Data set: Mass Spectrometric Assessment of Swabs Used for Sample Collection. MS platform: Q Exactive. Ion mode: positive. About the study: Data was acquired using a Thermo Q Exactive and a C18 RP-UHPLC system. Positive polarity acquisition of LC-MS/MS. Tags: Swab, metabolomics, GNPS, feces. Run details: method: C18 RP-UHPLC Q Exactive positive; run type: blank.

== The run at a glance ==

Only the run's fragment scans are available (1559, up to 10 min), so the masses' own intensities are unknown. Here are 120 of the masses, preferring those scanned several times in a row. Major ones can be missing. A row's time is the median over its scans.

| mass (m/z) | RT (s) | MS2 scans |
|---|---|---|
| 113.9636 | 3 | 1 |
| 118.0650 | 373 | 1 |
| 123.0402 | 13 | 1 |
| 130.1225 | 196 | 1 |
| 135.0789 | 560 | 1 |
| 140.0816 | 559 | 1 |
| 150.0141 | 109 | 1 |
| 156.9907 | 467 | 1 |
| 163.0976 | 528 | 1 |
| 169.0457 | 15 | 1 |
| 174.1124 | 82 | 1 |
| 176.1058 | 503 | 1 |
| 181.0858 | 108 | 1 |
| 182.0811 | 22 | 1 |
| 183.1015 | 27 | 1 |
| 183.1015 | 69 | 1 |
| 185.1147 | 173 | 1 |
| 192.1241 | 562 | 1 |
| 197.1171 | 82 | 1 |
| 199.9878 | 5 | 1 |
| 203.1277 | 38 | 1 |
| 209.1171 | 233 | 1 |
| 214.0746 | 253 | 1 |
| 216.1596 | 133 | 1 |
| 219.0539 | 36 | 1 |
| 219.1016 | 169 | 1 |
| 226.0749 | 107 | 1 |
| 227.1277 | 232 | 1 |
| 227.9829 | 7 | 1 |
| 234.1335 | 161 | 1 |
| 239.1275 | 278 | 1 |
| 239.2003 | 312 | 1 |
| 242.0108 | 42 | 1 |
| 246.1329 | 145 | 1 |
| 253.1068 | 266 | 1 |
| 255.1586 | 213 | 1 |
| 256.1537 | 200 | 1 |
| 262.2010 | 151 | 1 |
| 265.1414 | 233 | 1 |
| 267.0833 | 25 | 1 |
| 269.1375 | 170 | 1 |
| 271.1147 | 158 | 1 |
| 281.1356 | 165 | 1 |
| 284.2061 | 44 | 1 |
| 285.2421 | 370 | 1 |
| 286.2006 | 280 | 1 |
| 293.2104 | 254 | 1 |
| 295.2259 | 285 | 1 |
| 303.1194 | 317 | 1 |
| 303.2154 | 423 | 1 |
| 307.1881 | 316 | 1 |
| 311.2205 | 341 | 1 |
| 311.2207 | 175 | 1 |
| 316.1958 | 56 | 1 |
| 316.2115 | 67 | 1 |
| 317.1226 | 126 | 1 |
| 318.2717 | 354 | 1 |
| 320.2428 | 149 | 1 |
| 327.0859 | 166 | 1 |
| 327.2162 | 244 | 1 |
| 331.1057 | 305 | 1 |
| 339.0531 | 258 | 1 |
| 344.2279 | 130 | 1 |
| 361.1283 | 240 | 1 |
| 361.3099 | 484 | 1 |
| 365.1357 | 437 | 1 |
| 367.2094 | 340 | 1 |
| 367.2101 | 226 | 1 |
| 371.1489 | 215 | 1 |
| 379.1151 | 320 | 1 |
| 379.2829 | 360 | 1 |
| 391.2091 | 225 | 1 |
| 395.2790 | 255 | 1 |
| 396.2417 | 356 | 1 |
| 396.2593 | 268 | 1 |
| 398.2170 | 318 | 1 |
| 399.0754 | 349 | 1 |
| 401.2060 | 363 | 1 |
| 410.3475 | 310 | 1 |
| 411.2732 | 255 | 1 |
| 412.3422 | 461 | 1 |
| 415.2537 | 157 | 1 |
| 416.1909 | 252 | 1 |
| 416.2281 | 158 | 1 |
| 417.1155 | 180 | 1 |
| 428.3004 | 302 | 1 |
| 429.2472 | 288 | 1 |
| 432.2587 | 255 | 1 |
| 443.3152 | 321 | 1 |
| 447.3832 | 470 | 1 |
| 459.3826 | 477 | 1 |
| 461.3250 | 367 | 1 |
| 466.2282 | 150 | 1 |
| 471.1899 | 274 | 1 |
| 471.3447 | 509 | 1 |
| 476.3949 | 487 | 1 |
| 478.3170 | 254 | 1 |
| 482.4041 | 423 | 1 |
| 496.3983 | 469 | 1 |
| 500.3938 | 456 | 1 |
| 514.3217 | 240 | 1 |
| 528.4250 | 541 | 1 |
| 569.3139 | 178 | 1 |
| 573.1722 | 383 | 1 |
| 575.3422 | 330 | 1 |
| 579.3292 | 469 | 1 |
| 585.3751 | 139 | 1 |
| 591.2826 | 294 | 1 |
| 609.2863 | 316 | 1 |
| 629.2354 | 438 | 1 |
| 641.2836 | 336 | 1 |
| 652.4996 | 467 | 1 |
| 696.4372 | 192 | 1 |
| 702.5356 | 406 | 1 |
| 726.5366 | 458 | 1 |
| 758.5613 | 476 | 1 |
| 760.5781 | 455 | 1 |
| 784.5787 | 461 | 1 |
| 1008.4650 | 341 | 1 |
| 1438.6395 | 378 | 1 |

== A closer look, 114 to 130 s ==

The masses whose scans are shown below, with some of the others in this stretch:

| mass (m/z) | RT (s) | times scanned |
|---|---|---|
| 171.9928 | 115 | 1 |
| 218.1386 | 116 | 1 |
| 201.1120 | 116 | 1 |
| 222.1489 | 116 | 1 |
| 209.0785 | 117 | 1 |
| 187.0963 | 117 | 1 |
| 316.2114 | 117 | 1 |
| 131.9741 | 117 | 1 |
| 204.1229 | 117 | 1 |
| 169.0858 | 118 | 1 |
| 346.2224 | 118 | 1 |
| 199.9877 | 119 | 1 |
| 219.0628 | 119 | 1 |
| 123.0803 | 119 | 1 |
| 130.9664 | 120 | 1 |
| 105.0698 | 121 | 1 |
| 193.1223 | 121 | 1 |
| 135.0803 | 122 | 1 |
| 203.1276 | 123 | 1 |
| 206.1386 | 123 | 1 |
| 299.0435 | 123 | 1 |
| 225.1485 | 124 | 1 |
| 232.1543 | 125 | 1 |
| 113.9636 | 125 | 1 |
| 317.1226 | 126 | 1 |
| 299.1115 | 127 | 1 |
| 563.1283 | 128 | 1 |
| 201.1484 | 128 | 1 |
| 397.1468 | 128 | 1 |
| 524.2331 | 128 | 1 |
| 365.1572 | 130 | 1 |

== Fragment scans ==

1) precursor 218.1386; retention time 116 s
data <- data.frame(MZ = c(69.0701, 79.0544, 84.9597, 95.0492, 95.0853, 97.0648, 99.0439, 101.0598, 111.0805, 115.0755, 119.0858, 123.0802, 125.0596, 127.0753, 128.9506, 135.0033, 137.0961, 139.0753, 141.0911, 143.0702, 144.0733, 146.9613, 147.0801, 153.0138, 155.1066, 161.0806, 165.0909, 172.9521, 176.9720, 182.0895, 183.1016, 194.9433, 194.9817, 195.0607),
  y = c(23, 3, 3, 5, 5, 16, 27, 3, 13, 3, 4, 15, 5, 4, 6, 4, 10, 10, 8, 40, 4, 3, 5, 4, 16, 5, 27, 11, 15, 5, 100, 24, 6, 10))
C10H20NO4+; most likely C10H16O4 as [M+NH4]+. No structure assigned. Estimated probability 0.96.
Annotated peaks: 69.0701 C5H9+; 95.0492 C6H7O+; 95.0853 C7H11+; 97.0648 C6H9O+; 99.0439 C5H7O2+; 111.0805 C7H11O+; 119.0858 C9H11+; 123.0802 C8H11O+; 125.0596 C7H9O2+; 137.0961 C9H13O+; 139.0753 C8H11O2+; 141.0911 C8H13O2+; 143.0702 C7H11O3+; 147.0801 C10H11O+; 155.1066 C9H15O2+; 161.0806 C7H13O4+; 165.0909 C10H13O2+; 183.1016 C10H15O3+

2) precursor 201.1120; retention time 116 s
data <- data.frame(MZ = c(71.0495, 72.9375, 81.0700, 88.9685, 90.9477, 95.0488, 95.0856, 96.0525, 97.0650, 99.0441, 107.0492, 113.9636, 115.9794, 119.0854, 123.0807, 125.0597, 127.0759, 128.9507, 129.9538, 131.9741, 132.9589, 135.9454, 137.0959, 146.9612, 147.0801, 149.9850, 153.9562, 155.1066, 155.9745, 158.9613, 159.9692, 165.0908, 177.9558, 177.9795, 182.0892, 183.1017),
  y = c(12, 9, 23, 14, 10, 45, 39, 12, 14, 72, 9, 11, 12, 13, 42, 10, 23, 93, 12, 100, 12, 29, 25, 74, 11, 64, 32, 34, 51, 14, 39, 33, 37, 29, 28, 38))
Appears at about the same time as scan 1, and the two masses fit one molecule, C10H16O4, as [M+NH4]+ there and [M+H]+ here. The ion is then C10H17O4+.

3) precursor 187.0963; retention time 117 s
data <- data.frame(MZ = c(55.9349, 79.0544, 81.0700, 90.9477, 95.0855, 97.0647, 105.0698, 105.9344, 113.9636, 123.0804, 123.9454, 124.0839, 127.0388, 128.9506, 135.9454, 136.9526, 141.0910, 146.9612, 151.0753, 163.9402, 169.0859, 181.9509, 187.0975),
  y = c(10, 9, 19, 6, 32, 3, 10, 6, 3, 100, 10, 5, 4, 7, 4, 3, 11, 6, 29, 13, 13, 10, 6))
C9H15O4+; most likely C9H14O4 as [M+H]+. No structure assigned. Estimated probability 0.92.
Annotated peaks: 79.0544 C6H7+; 81.0700 C6H9+; 95.0855 C7H11+; 105.0698 C8H9+; 123.0804 C8H11O+; 127.0388 C6H7O3+; 141.0910 C8H13O2+; 151.0753 C9H11O2+; 169.0859 C9H13O3+; 187.0975 C9H15O4+ precursor

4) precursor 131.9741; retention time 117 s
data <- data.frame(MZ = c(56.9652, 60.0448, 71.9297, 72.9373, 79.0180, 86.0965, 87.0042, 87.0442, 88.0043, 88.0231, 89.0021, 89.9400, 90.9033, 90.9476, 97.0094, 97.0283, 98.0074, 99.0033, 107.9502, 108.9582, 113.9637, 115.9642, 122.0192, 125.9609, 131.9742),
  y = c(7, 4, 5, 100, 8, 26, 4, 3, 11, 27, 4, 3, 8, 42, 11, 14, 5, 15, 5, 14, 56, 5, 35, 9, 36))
Likely iron adduct ion: FeC2H6NO2+. Estimated probability 0.97.

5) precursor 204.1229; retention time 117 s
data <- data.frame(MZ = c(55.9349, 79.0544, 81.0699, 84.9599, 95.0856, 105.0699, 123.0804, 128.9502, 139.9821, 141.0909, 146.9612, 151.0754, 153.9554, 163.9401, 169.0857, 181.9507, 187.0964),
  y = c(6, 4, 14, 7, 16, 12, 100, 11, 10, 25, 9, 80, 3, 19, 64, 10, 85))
Appears at about the same time as scan 3, and the two masses fit one molecule, C9H14O4, as [M+H]+ there and [M+NH4]+ here. So this ion is probably C9H18NO4+.
Annotated peaks: 81.0699 C6H9+; 95.0856 C7H11+; 105.0699 C8H9+; 123.0804 C8H11O+; 141.0909 C8H13O2+; 151.0754 C9H11O2+; 169.0857 C9H13O3+; 187.0964 C9H15O4+

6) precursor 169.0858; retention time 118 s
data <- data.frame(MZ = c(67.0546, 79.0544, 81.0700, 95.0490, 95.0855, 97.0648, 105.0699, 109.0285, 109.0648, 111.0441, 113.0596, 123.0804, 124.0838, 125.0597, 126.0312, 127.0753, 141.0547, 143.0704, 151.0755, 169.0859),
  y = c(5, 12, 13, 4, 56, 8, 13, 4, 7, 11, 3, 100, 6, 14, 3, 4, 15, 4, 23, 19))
Elutes with scan 3, and the two masses fit one molecule, C9H14O4, as [M+H]+ there and [M+H-H2O]+ here. That would make the ion C9H13O3+.
Annotated peaks: 67.0546 C5H7+; 79.0544 C6H7+; 81.0700 C6H9+; 95.0855 C7H11+; 97.0648 C6H9O+; 105.0699 C8H9+; 109.0285 C6H5O2+; 109.0648 C7H9O+; 111.0441 C6H7O2+; 123.0804 C8H11O+; 125.0597 C7H9O2+; 141.0547 C7H9O3+; 143.0704 C7H11O3+; 151.0755 C9H11O2+; 169.0859 C9H13O3+ precursor

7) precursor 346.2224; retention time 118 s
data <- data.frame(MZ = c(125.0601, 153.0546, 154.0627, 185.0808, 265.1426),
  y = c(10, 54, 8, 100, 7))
Low-mass fragments fit 125.0601 C7H9O2+.

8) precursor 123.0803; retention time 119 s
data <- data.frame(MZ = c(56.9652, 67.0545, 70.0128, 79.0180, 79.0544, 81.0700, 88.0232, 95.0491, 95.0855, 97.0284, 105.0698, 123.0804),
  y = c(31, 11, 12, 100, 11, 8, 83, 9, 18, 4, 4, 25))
C8H11O+; most likely C8H10O as [M+H]+. No structure assigned. Estimated probability 0.98.
Annotated peaks: 67.0545 C5H7+; 79.0180 C5H3O+; 79.0544 C6H7+; 81.0700 C6H9+; 95.0491 C6H7O+; 95.0855 C7H11+; 123.0804 C8H11O+ precursor

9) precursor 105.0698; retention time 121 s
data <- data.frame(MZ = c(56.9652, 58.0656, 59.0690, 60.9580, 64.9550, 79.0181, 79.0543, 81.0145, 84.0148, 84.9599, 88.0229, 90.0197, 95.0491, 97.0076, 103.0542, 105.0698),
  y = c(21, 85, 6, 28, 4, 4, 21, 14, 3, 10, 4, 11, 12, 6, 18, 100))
Tentative composition C8H9+. Some main peaks are unassigned, so the spectrum may be mixed.

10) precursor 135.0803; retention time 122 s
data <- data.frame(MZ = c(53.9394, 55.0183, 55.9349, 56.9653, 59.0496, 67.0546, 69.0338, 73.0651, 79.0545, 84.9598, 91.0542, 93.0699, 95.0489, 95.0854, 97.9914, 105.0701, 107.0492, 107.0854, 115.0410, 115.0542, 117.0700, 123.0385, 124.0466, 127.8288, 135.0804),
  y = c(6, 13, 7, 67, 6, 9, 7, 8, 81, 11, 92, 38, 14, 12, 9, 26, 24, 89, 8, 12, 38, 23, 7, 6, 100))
Ion formula C9H11O+; adduct and structure open. Estimated probability 1.00.
Annotated peaks: 55.0183 C3H3O+; 59.0496 C3H7O+; 67.0546 C5H7+; 69.0338 C4H5O+; 79.0545 C6H7+; 91.0542 C7H7+; 93.0699 C7H9+; 95.0489 C6H7O+; 105.0701 C8H9+; 107.0492 C7H7O+; 107.0854 C8H11+; 117.0700 C9H9+; 135.0804 C9H11O+ precursor

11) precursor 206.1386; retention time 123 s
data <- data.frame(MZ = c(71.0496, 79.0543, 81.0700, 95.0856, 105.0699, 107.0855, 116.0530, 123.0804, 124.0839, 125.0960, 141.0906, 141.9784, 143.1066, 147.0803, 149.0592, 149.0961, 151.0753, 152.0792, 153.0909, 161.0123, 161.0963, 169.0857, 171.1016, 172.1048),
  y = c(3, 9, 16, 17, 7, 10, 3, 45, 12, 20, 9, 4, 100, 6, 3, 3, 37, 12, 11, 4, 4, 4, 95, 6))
C9H20NO4+; most likely C9H16O4 as [M+NH4]+. No structure assigned. Estimated probability 0.93.
Annotated peaks: 79.0543 C6H7+; 81.0700 C6H9+; 95.0856 C7H11+; 105.0699 C8H9+; 107.0855 C8H11+; 123.0804 C8H11O+; 125.0960 C8H13O+; 141.0906 C8H13O2+; 143.1066 C8H15O2+; 153.0909 C9H13O2+; 171.1016 C9H15O3+

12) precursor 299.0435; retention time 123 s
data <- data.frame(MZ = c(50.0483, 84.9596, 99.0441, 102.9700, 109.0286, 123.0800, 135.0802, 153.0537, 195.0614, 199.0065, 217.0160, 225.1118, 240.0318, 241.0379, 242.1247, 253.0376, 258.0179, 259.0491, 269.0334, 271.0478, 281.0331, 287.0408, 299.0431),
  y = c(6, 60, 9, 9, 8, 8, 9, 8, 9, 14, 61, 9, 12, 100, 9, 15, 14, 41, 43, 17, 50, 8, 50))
Neutral losses: H2O to 281.0331, CO to 271.0478, CH2O to 269.0334, CH2O2 to 253.0376. Low-mass fragments fit 109.0286 C6H5O2+, 99.0441 C5H7O2+.

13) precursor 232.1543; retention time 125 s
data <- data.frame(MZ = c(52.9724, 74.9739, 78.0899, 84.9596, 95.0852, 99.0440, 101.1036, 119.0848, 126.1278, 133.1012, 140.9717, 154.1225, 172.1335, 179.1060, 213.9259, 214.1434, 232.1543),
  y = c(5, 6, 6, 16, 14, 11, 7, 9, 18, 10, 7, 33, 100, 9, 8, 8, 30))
Ion formula C11H22NO4+; adduct and structure open. Estimated probability 1.00.
Annotated peaks: 95.0852 C7H11+; 99.0440 C5H7O2+; 119.0848 C9H11+; 126.1278 C8H16N+; 133.1012 C10H13+; 154.1225 C9H16NO+; 172.1335 C9H18NO2+; 179.1060 C11H15O2+; 214.1434 C11H20NO3+; 232.1543 C11H22NO4+ precursor

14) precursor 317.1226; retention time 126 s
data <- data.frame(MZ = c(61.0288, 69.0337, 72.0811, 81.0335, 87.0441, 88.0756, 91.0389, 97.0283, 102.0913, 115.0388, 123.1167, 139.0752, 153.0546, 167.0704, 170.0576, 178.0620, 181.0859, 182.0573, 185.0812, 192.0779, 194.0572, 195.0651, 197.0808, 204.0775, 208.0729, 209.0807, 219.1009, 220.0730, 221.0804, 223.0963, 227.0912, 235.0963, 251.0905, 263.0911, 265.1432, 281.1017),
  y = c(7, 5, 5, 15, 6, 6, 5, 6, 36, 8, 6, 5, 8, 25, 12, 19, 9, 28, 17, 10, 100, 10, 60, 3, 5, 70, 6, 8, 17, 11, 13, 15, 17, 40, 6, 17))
C14H21O8+; most likely C14H20O8 as [M+H]+. No structure assigned. Estimated probability 0.96.
Annotated peaks: 61.0288 C2H5O2+; 69.0337 C4H5O+; 81.0335 C5H5O+; 87.0441 C4H7O2+; 91.0389 C3H7O3+; 97.0283 C5H5O2+; 115.0388 C5H7O3+; 123.1167 C9H15+; 139.0752 C8H11O2+; 153.0546 C8H9O3+; 167.0704 C9H11O3+; 170.0576 C8H10O4+•; 178.0620 C10H10O3+•; 181.0859 C10H13O3+; 182.0573 C9H10O4+•; 185.0812 C9H13O4+; 192.0779 C11H12O3+•; 194.0572 C10H10O4+•; 195.0651 C10H11O4+; 197.0808 C10H13O4+; 209.0807 C11H13O4+; 219.1009 C13H15O3+; 221.0804 C12H13O4+; 223.0963 C12H15O4+; 227.0912 C11H15O5+; 235.0963 C13H15O4+; 251.0905 C13H15O5+; 263.0911 C14H15O5+; 281.1017 C14H17O6+

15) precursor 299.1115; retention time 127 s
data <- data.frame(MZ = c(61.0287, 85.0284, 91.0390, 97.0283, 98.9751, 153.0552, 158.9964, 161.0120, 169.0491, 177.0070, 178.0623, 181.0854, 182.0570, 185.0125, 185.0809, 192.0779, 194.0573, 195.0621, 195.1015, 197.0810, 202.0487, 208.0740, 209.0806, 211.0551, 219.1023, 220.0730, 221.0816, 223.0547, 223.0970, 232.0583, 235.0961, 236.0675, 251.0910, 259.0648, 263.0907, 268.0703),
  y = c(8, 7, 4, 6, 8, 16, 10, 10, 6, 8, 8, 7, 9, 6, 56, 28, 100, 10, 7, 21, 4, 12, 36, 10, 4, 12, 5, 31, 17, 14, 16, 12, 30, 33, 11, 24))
Ion formula C14H19O7+; adduct and structure open. Estimated probability 0.98.
Annotated peaks: 61.0287 C2H5O2+; 85.0284 C4H5O2+; 97.0283 C5H5O2+; 153.0552 C8H9O3+; 169.0491 C8H9O4+; 181.0854 C10H13O3+; 185.0809 C9H13O4+; 192.0779 C11H12O3+•; 194.0573 C10H10O4+•; 195.1015 C11H15O3+; 197.0810 C10H13O4+; 208.0740 C11H12O4+•; 209.0806 C11H13O4+; 220.0730 C12H12O4+•; 221.0816 C12H13O4+; 223.0970 C12H15O4+; 232.0583 C9H12O7+•; 235.0961 C13H15O4+; 236.0675 C12H12O5+•; 251.0910 C13H15O5+; 263.0907 C14H15O5+

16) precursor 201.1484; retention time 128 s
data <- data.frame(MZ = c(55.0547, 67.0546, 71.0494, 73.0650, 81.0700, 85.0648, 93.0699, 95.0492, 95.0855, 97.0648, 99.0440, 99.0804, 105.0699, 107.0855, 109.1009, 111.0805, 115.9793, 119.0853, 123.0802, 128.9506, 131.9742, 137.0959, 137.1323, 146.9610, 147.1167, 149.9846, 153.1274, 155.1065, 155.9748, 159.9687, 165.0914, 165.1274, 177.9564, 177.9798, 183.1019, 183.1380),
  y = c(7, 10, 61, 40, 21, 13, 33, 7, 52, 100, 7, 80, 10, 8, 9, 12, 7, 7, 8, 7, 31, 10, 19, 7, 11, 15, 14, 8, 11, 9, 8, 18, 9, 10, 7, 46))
Ion formula C11H21O3+; adduct and structure open. Estimated probability 1.00.
Annotated peaks: 55.0547 C4H7+; 67.0546 C5H7+; 71.0494 C4H7O+; 73.0650 C4H9O+; 81.0700 C6H9+; 85.0648 C5H9O+; 93.0699 C7H9+; 95.0492 C6H7O+; 95.0855 C7H11+; 97.0648 C6H9O+; 99.0440 C5H7O2+; 99.0804 C6H11O+; 105.0699 C8H9+; 107.0855 C8H11+; 109.1009 C8H13+; 111.0805 C7H11O+; 119.0853 C9H11+; 123.0802 C8H11O+; 137.0959 C9H13O+; 137.1323 C10H17+; 147.1167 C11H15+; 153.1274 C10H17O+; 155.1065 C9H15O2+; 165.1274 C11H17O+; 183.1380 C11H19O2+

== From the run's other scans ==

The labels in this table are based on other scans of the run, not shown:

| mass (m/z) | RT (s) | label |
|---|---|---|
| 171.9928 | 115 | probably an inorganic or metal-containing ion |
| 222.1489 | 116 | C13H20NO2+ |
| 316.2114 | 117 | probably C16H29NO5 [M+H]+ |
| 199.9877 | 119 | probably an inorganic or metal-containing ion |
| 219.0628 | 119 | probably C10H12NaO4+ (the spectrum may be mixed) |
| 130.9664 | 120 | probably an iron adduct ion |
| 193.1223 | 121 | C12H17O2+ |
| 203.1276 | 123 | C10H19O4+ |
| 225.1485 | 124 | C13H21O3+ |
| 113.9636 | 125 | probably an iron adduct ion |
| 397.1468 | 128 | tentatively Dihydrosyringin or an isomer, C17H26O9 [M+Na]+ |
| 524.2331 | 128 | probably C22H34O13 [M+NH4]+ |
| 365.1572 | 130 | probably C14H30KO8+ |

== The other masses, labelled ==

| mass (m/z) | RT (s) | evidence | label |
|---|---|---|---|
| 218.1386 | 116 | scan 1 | probably C10H16O4 [M+NH4]+ |
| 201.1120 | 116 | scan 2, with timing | probably [M+H]+ of the molecule that gives 218.1386 (C10H16O4) |
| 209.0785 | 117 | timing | probably [M+Na]+ of the molecule that gives 187.0963 (C9H14O4) |
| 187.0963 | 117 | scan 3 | probably C9H14O4 [M+H]+ |
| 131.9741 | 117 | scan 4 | probably an iron adduct ion |
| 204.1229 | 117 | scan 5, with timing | probably [M+NH4]+ of the molecule that gives 187.0963 (C9H14O4) |
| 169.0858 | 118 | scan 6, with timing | probably [M+H-H2O]+ of the molecule that gives 187.0963 (C9H14O4) |
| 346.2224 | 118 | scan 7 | unknown |
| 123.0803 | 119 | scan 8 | probably C8H10O [M+H]+ |
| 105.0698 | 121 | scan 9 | tentatively C8H9+ (the spectrum may be mixed) |
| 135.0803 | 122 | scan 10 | C9H11O+ |
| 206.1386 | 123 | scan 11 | probably C9H16O4 [M+NH4]+ |
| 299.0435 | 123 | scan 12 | unknown |
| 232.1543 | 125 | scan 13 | C11H22NO4+ |
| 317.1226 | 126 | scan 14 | probably C14H20O8 [M+H]+ |
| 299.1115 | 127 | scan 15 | C14H19O7+ |
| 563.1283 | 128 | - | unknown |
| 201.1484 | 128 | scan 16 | C11H21O3+ |

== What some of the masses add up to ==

- At 116 s, 2 masses probably come from one molecule, C10H16O4: 218.1386 [M+NH4]+ and 201.1120 [M+H]+.
- At 117 s, 4 masses probably come from one molecule, C9H14O4: 187.0963 [M+H]+, 209.0785 [M+Na]+, 204.1229 [M+NH4]+ and 169.0858 [M+H-H2O]+.